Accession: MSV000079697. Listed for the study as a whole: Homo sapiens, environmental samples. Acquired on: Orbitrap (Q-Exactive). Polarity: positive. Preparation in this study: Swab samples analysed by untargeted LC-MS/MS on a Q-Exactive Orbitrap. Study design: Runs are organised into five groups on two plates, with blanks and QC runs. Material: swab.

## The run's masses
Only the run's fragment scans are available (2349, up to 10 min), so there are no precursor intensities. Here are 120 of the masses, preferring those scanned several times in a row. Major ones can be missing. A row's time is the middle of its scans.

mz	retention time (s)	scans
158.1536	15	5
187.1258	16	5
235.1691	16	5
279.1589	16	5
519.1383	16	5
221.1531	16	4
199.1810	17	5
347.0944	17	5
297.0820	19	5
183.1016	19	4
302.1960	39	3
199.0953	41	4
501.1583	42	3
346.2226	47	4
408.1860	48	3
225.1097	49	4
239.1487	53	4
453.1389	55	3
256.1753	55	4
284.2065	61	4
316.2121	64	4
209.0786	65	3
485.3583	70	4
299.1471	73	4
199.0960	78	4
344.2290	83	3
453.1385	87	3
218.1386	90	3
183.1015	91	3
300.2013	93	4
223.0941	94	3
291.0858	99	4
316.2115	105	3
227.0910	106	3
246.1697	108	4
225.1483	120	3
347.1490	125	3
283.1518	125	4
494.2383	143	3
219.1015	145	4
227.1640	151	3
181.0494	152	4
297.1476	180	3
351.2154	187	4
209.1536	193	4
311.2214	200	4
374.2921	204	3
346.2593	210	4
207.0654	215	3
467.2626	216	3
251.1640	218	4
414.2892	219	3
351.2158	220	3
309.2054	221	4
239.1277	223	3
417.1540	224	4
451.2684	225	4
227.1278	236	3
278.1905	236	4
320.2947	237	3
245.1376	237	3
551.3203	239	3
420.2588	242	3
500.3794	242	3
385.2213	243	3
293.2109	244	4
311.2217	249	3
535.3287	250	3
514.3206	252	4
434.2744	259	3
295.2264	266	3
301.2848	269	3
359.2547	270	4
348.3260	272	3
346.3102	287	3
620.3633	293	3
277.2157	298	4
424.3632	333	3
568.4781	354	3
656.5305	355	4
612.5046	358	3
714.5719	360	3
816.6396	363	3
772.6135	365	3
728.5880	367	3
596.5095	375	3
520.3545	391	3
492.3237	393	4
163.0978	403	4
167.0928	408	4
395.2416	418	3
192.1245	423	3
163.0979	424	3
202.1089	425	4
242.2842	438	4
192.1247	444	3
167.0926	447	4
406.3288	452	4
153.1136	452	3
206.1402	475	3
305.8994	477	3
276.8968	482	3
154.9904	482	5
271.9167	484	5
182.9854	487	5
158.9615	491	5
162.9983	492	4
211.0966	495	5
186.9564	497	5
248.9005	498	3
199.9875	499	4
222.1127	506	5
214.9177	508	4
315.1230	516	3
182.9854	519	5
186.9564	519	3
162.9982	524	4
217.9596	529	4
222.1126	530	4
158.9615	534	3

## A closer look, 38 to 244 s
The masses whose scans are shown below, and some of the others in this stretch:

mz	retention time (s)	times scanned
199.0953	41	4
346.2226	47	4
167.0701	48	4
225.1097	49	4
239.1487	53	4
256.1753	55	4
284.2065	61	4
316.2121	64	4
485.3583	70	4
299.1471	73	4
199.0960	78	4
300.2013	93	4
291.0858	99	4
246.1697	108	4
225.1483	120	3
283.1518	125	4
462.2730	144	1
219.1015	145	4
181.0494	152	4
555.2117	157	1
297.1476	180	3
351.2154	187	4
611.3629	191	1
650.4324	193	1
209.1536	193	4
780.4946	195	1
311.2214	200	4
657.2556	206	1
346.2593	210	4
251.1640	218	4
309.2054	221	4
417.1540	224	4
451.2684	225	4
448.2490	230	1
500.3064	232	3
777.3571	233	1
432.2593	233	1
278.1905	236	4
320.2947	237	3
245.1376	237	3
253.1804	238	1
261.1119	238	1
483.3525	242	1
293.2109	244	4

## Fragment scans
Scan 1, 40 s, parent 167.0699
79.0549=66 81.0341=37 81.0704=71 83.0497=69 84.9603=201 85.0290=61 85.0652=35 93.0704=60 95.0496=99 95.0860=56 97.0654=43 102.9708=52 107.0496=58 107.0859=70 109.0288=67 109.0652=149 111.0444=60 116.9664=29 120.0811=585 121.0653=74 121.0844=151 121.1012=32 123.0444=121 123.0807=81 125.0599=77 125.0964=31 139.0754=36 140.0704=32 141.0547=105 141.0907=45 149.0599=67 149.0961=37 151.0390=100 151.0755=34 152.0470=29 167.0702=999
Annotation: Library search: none. Formula: undetermined. Mass differences fit C2H2O to 125.0599, CO2 to 123.0807, CH2O2 to 121.0653, C3H2O3 to 81.0704. Low-mass fragments fit 141.0547 C7H9O3+, 125.0599 C7H9O2+, 123.0807 C8H11O+, 123.0444 C7H7O2+, 121.0653 C8H9O+, 111.0444 C6H7O2+, 109.0652 C7H9O+, 109.0288 C6H5O2+, 107.0859 C8H11+, 107.0496 C7H7O+, 97.0654 C6H9O+, 95.0860 C7H11+, 95.0496 C6H7O+, 93.0704 C7H9+, 85.0652 C5H9O+, 85.0290 C4H5O2+, 83.0497 C5H7O+, 81.0704 C6H9+, 81.0341 C5H5O+, 79.0549 C6H7+.

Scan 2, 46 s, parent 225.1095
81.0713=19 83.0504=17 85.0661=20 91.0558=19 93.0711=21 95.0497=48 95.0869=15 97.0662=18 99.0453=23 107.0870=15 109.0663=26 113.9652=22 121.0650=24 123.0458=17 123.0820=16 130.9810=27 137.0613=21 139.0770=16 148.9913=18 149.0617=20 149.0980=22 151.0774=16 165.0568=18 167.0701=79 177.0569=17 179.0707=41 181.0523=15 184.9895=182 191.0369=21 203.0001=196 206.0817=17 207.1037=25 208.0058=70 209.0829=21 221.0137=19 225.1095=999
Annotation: Tentative composition C10H18NaO4+. A better scan would help confirm this.

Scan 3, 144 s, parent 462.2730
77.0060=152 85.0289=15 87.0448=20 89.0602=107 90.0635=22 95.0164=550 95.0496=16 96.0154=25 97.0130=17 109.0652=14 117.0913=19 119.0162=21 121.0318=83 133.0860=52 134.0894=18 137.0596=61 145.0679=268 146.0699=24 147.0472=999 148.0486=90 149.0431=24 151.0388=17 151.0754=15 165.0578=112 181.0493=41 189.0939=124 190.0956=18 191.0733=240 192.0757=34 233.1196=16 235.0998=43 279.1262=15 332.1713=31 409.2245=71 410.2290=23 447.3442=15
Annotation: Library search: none. Formula: undetermined. Low-mass fragments fit 89.0602 C4H9O2+.

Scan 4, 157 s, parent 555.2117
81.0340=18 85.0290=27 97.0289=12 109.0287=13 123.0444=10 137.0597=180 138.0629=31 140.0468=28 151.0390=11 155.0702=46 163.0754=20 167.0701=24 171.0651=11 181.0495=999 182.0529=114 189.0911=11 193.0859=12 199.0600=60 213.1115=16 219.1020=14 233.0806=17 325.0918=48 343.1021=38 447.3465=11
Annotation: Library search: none. Tentative formulas, best first: C24H35N4O9S+, score 0.08.

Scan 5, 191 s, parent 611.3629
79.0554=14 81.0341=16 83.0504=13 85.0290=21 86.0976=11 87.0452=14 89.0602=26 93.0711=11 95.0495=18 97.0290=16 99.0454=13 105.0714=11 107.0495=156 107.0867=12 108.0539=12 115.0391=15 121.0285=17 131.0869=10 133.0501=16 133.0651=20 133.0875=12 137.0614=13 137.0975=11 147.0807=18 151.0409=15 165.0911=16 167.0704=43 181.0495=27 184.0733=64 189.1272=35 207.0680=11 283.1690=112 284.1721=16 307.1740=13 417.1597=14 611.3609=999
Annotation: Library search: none. Formula: undetermined. Low-mass fragments fit 115.0391 C5H7O3+, 107.0495 C7H7O+, 97.0290 C5H5O2+, 95.0495 C6H7O+, 89.0602 C4H9O2+, 85.0290 C4H5O2+, 81.0341 C5H5O+. Often a marker: 89.0602 (polyethylene glycol unit); isomers are possible.

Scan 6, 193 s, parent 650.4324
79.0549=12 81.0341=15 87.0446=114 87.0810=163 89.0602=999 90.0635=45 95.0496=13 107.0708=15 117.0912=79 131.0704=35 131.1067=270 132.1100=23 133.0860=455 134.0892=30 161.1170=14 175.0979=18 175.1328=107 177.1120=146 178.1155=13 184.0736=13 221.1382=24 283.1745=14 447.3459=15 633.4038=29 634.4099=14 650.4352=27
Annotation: Ion C29H64NO14+, likely [M+NH4]+ of C29H60O14; structure open.
Structure candidates for C29H60O14 [M+NH4]+, most likely first: CCCOCCOCCOCCOCCOCCOCCOCCOCCOCCOCCOCCOCCOCCO (in silico) (0.09) | CC(C)OCCOCCOCCOCCOCCOCCOCCOCCOCCOCCOCCOCCOCCO (in silico) (0.06) | not listed (0.85)
Fragment ions: m/z 87.0446 C4H7O2+ | m/z 87.0810 C5H11O+ | m/z 89.0602 C4H9O2+ | m/z 117.0912 C6H13O2+ | m/z 131.1067 C7H15O2+ | m/z 175.1328 C9H19O3+ | m/z 177.1120 C8H17O4+ | m/z 650.4352 C29H64NO14+ (precursor)

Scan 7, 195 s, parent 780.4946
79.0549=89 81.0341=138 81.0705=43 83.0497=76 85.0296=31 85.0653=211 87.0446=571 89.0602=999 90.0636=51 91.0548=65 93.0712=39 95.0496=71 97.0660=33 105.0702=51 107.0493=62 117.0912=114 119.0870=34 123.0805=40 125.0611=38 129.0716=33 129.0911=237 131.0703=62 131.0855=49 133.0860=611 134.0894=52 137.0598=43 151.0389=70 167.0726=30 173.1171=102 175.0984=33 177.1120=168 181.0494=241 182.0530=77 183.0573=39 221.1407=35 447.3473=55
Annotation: Ion C35H74NO17+, likely [M+NH4]+ of C35H70O17; structure open.
Structure candidates for C35H70O17 [M+NH4]+, most likely first: C=CCOCCOCCOCCOCCOCCOCCOCCOCCOCCOCCOCCOCCOCCOCCOCCOCCO (0.31) | not listed (0.69)
Fragment ions: m/z 79.0549 C6H7+ | m/z 81.0341 C5H5O+ | m/z 81.0705 C6H9+ | m/z 83.0497 C5H7O+ | m/z 85.0653 C5H9O+ | m/z 87.0446 C4H7O2+ | m/z 89.0602 C4H9O2+ | m/z 91.0548 C7H7+ | m/z 95.0496 C6H7O+ | m/z 105.0702 C8H9+ | m/z 107.0493 C7H7O+ | m/z 117.0912 C6H13O2+ | m/z 129.0911 C7H13O2+ | m/z 131.0703 C6H11O3+ | m/z 131.0855 C10H11+ | m/z 137.0598 C8H9O2+ | m/z 151.0389 C8H7O3+ | m/z 173.1171 C9H17O3+ | m/z 177.1120 C8H17O4+ | m/z 181.0494 C9H9O4+

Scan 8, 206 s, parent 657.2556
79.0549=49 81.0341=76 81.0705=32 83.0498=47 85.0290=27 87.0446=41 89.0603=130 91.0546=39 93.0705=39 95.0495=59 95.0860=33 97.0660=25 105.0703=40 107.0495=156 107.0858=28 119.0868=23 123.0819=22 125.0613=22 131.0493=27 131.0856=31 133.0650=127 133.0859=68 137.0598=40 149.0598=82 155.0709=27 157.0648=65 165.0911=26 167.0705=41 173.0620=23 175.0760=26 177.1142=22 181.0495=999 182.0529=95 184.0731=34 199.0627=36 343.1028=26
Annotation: Composition C34H41O13+; not identified further.
Fragment ions: m/z 79.0549 C6H7+ | m/z 81.0341 C5H5O+ | m/z 83.0498 C5H7O+ | m/z 87.0446 C4H7O2+ | m/z 89.0603 C4H9O2+ | m/z 95.0495 C6H7O+ | m/z 105.0703 C8H9+ | m/z 107.0495 C7H7O+ | m/z 133.0650 C9H9O+ | m/z 137.0598 C8H9O2+ | m/z 149.0598 C9H9O2+ | m/z 157.0648 C11H9O+ | m/z 167.0705 C9H11O3+ | m/z 181.0495 C9H9O4+

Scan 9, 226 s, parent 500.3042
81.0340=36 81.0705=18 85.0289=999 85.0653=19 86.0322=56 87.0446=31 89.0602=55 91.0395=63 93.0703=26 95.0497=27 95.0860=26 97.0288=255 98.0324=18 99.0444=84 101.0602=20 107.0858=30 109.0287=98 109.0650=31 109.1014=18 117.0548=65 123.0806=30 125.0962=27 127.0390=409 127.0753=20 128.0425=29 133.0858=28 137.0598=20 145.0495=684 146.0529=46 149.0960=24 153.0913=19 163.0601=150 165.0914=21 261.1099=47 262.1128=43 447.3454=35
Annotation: Ion C22H46NO11+, likely [M+NH4]+ of C22H42O11; structure open.
Fragment ions: m/z 85.0289 C4H5O2+ | m/z 89.0602 C4H9O2+ | m/z 91.0395 C3H7O3+ | m/z 97.0288 C5H5O2+ | m/z 99.0444 C5H7O2+ | m/z 109.0287 C6H5O2+ | m/z 117.0548 C5H9O3+ | m/z 127.0390 C6H7O3+ | m/z 145.0495 C6H9O4+ | m/z 163.0601 C6H11O5+

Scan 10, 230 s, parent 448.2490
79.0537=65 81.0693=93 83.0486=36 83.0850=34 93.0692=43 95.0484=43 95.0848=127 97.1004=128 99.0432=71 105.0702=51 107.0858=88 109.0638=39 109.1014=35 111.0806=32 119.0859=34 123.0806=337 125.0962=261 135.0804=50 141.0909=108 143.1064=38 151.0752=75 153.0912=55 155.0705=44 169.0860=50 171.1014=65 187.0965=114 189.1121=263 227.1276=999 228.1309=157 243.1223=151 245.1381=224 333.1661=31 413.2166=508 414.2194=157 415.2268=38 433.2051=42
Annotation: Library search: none. Formula: undetermined. Low-mass fragments fit 141.0909 C8H13O2+, 135.0804 C9H11O+, 125.0962 C8H13O+, 123.0806 C8H11O+, 107.0858 C8H11+, 105.0702 C8H9+.

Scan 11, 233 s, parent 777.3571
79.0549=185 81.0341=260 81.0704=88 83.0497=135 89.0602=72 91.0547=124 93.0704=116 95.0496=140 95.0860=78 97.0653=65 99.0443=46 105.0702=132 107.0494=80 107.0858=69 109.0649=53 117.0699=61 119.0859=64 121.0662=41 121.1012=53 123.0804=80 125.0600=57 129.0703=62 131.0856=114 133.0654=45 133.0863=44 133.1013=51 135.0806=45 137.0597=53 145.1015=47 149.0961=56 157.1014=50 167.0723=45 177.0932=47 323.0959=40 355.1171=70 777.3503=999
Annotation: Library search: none. Formula: undetermined. Low-mass fragments fit 157.1014 C12H13+, 149.0961 C10H13O+, 145.1015 C11H13+, 135.0806 C9H11O+, 131.0856 C10H11+, 129.0703 C10H9+, 125.0600 C7H9O2+, 123.0804 C8H11O+, 121.1012 C9H13+, 119.0859 C9H11+, 117.0699 C9H9+, 109.0649 C7H9O+, 107.0858 C8H11+, 107.0494 C7H7O+, 105.0702 C8H9+, 99.0443 C5H7O2+, 97.0653 C6H9O+, 95.0860 C7H11+, 95.0496 C6H7O+, 93.0704 C7H9+, 91.0547 C7H7+, 89.0602 C4H9O2+, 83.0497 C5H7O+, 81.0704 C6H9+, 81.0341 C5H5O+, 79.0549 C6H7+. Often a marker: 91.0547 (benzyl or tropylium), 89.0602 (polyethylene glycol unit); isomers are possible.

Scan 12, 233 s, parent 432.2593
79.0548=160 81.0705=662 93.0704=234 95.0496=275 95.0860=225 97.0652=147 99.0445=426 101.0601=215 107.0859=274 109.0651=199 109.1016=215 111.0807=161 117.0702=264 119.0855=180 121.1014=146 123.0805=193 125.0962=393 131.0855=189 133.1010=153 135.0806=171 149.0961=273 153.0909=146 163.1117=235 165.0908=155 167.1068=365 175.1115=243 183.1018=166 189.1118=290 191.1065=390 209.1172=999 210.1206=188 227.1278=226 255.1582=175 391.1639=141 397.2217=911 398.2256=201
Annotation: Ion C21H38NO8+, likely [M+NH4]+ of C21H34O8; structure open.
Fragment ions: m/z 79.0548 C6H7+ | m/z 81.0705 C6H9+ | m/z 93.0704 C7H9+ | m/z 95.0496 C6H7O+ | m/z 95.0860 C7H11+ | m/z 97.0652 C6H9O+ | m/z 99.0445 C5H7O2+ | m/z 101.0601 C5H9O2+ | m/z 107.0859 C8H11+ | m/z 109.0651 C7H9O+ | m/z 109.1016 C8H13+ | m/z 111.0807 C7H11O+ | m/z 117.0702 C9H9+ | m/z 119.0855 C9H11+ | m/z 121.1014 C9H13+ | m/z 123.0805 C8H11O+ | m/z 125.0962 C8H13O+ | m/z 131.0855 C10H11+ | m/z 135.0806 C9H11O+ | m/z 149.0961 C10H13O+ | m/z 153.0909 C9H13O2+ | m/z 163.1117 C11H15O+ | m/z 165.0908 C10H13O2+ | m/z 167.1068 C10H15O2+ | m/z 175.1115 C12H15O+ | m/z 183.1018 C10H15O3+ | m/z 189.1118 C9H17O4+ | m/z 191.1065 C12H15O2+ | m/z 209.1172 C12H17O3+ | m/z 227.1278 C12H19O4+ | m/z 397.2217 C21H33O7+ loss of H2O + NH3

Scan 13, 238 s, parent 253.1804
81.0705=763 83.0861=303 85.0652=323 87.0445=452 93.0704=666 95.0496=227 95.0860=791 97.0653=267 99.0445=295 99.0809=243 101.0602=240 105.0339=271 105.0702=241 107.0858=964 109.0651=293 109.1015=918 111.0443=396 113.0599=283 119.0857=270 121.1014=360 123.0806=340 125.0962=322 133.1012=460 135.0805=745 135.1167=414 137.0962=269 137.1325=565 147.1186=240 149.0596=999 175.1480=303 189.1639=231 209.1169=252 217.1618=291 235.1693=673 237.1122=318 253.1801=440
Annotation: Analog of b-Caryophyllene oxide (C=C1CCC2OC2(C)CCC2C1CC2(C)C); mass difference +31.9898, +O2. Likely C15H24O3, observed as [M+H]+. The formula is firmer than the structure.
Fragment ions: m/z 81.0705 C6H9+ loss of C9H16O3 | m/z 83.0861 C6H11+ loss of C9H14O3 | m/z 85.0652 C5H9O+ loss of C10H16O2 | m/z 87.0445 C4H7O2+ loss of C11H18O | m/z 93.0704 C7H9+ loss of C8H16O3 | m/z 95.0496 C6H7O+ loss of C9H18O2 | m/z 95.0860 C7H11+ loss of C8H14O3 | m/z 97.0653 C6H9O+ loss of C9H16O2 | m/z 99.0445 C5H7O2+ loss of C10H18O | m/z 101.0602 C5H9O2+ loss of C10H16O | m/z 105.0702 C8H9+ loss of C7H16O3 | m/z 107.0858 C8H11+ loss of C7H14O3 | m/z 109.0651 C7H9O+ loss of C8H16O2 | m/z 109.1015 C8H13+ loss of C7H12O3 | m/z 111.0443 C6H7O2+ loss of C9H18O | m/z 113.0599 C6H9O2+ loss of C9H16O | m/z 119.0857 C9H11+ loss of C6H14O3 | m/z 121.1014 C9H13+ loss of C6H12O3 | m/z 123.0806 C8H11O+ loss of C7H14O2 | m/z 125.0962 C8H13O+ loss of C7H12O2 | m/z 135.1167 C10H15+ loss of C5H10O3 | m/z 137.0962 C9H13O+ loss of C6H12O2 | m/z 137.1325 C10H17+ loss of C5H8O3 | m/z 175.1480 C13H19+ loss of C2H6O3 | m/z 235.1693 C15H23O2+ loss of H2O | m/z 253.1801 C15H25O3+ (precursor)

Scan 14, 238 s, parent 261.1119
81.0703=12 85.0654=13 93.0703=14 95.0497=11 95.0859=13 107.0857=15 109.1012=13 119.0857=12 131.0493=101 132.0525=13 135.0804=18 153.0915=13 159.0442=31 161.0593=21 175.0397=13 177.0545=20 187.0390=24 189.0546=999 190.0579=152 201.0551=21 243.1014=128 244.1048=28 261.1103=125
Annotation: Composition C15H17O4+; not identified further.
Fragment ions: m/z 131.0493 C9H7O+ loss of C6H10O3 | m/z 189.0546 C11H9O3+ loss of C4H8O | m/z 243.1014 C15H15O3+ loss of H2O | m/z 261.1103 C15H17O4+ (precursor)

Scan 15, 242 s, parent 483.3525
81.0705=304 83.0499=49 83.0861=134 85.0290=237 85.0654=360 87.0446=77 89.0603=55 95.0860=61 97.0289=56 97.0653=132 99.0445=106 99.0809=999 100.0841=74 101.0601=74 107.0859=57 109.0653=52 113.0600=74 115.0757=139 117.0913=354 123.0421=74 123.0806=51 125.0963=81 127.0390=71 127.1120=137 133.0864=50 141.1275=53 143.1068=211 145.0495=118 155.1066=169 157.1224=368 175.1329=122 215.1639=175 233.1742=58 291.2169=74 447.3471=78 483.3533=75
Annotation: Ion C24H51O9+, likely [M+H]+ of C24H50O9; structure open.
Structure candidates for C24H50O9 [M+H]+, most likely first: PPG (8), CC(O)COC(C)COC(C)COC(C)COC(C)COC(C)COC(C)COC(C)CO (0.10) | OCCCOCCCOCCCOCCCOCCCOCCCOCCCOCCCO (0.04) | not listed (0.86)
Fragment ions: m/z 81.0705 C6H9+ | m/z 83.0499 C5H7O+ | m/z 83.0861 C6H11+ | m/z 85.0290 C4H5O2+ | m/z 85.0654 C5H9O+ | m/z 87.0446 C4H7O2+ | m/z 89.0603 C4H9O2+ | m/z 95.0860 C7H11+ | m/z 97.0289 C5H5O2+ | m/z 97.0653 C6H9O+ | m/z 99.0445 C5H7O2+ | m/z 99.0809 C6H11O+ | m/z 101.0601 C5H9O2+ | m/z 107.0859 C8H11+ | m/z 109.0653 C7H9O+ | m/z 113.0600 C6H9O2+ | m/z 115.0757 C6H11O2+ | m/z 117.0913 C6H13O2+ | m/z 123.0806 C8H11O+ | m/z 125.0963 C8H13O+ | m/z 127.0390 C6H7O3+ | m/z 127.1120 C8H15O+ | m/z 141.1275 C9H17O+ | m/z 143.1068 C8H15O2+ | m/z 145.0495 C6H9O4+ | m/z 155.1066 C9H15O2+ | m/z 157.1224 C9H17O2+ | m/z 175.1329 C9H19O3+ | m/z 215.1639 C12H23O3+ | m/z 233.1742 C12H25O4+ | m/z 291.2169 C15H31O5+ loss of C9H20O4 | m/z 483.3533 C24H51O9+ (precursor)

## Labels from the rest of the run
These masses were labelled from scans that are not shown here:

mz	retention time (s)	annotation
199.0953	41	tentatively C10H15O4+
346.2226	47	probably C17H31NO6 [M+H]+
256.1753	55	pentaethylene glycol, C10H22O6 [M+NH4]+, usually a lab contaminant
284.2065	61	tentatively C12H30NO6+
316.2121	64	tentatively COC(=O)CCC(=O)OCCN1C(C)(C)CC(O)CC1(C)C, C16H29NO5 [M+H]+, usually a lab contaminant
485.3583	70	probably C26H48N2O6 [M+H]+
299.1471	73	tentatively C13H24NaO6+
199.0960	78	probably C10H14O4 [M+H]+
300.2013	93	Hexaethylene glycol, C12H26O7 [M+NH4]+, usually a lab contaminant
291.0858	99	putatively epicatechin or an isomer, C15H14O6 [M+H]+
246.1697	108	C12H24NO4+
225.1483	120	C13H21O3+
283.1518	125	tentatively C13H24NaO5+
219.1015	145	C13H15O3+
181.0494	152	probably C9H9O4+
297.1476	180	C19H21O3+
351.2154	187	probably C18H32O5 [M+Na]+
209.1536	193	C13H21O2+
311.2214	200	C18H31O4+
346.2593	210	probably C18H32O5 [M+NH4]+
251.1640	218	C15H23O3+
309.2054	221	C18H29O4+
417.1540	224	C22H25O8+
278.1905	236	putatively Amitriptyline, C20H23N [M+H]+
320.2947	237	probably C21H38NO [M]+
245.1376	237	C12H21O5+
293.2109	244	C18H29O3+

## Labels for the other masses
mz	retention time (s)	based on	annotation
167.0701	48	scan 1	not assigned
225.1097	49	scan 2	tentatively C10H18NaO4+
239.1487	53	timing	probably [M+H]+ of the molecule that gives 256.1753 (pentaethylene glycol), usually a lab contaminant
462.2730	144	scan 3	not assigned
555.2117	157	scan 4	not assigned
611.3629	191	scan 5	not assigned
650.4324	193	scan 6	probably C29H60O14 [M+NH4]+, in a PEG-type series, so probably a contaminant
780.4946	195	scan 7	probably C35H70O17 [M+NH4]+, in a PEG-type series, so probably a contaminant
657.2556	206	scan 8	C34H41O13+
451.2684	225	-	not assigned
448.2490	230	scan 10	not assigned
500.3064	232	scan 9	probably C22H42O11 [M+NH4]+
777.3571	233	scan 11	not assigned
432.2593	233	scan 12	probably C21H34O8 [M+NH4]+
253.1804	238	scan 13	probably C15H24O3 [M+H]+
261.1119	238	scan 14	C15H17O4+
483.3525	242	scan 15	probably C24H50O9 [M+H]+

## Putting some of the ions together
- At 55 s, 2 masses probably come from one molecule, pentaethylene glycol (C10H22O6), usually a lab contaminant: 256.1753 [M+NH4]+ and 239.1487 [M+H]+.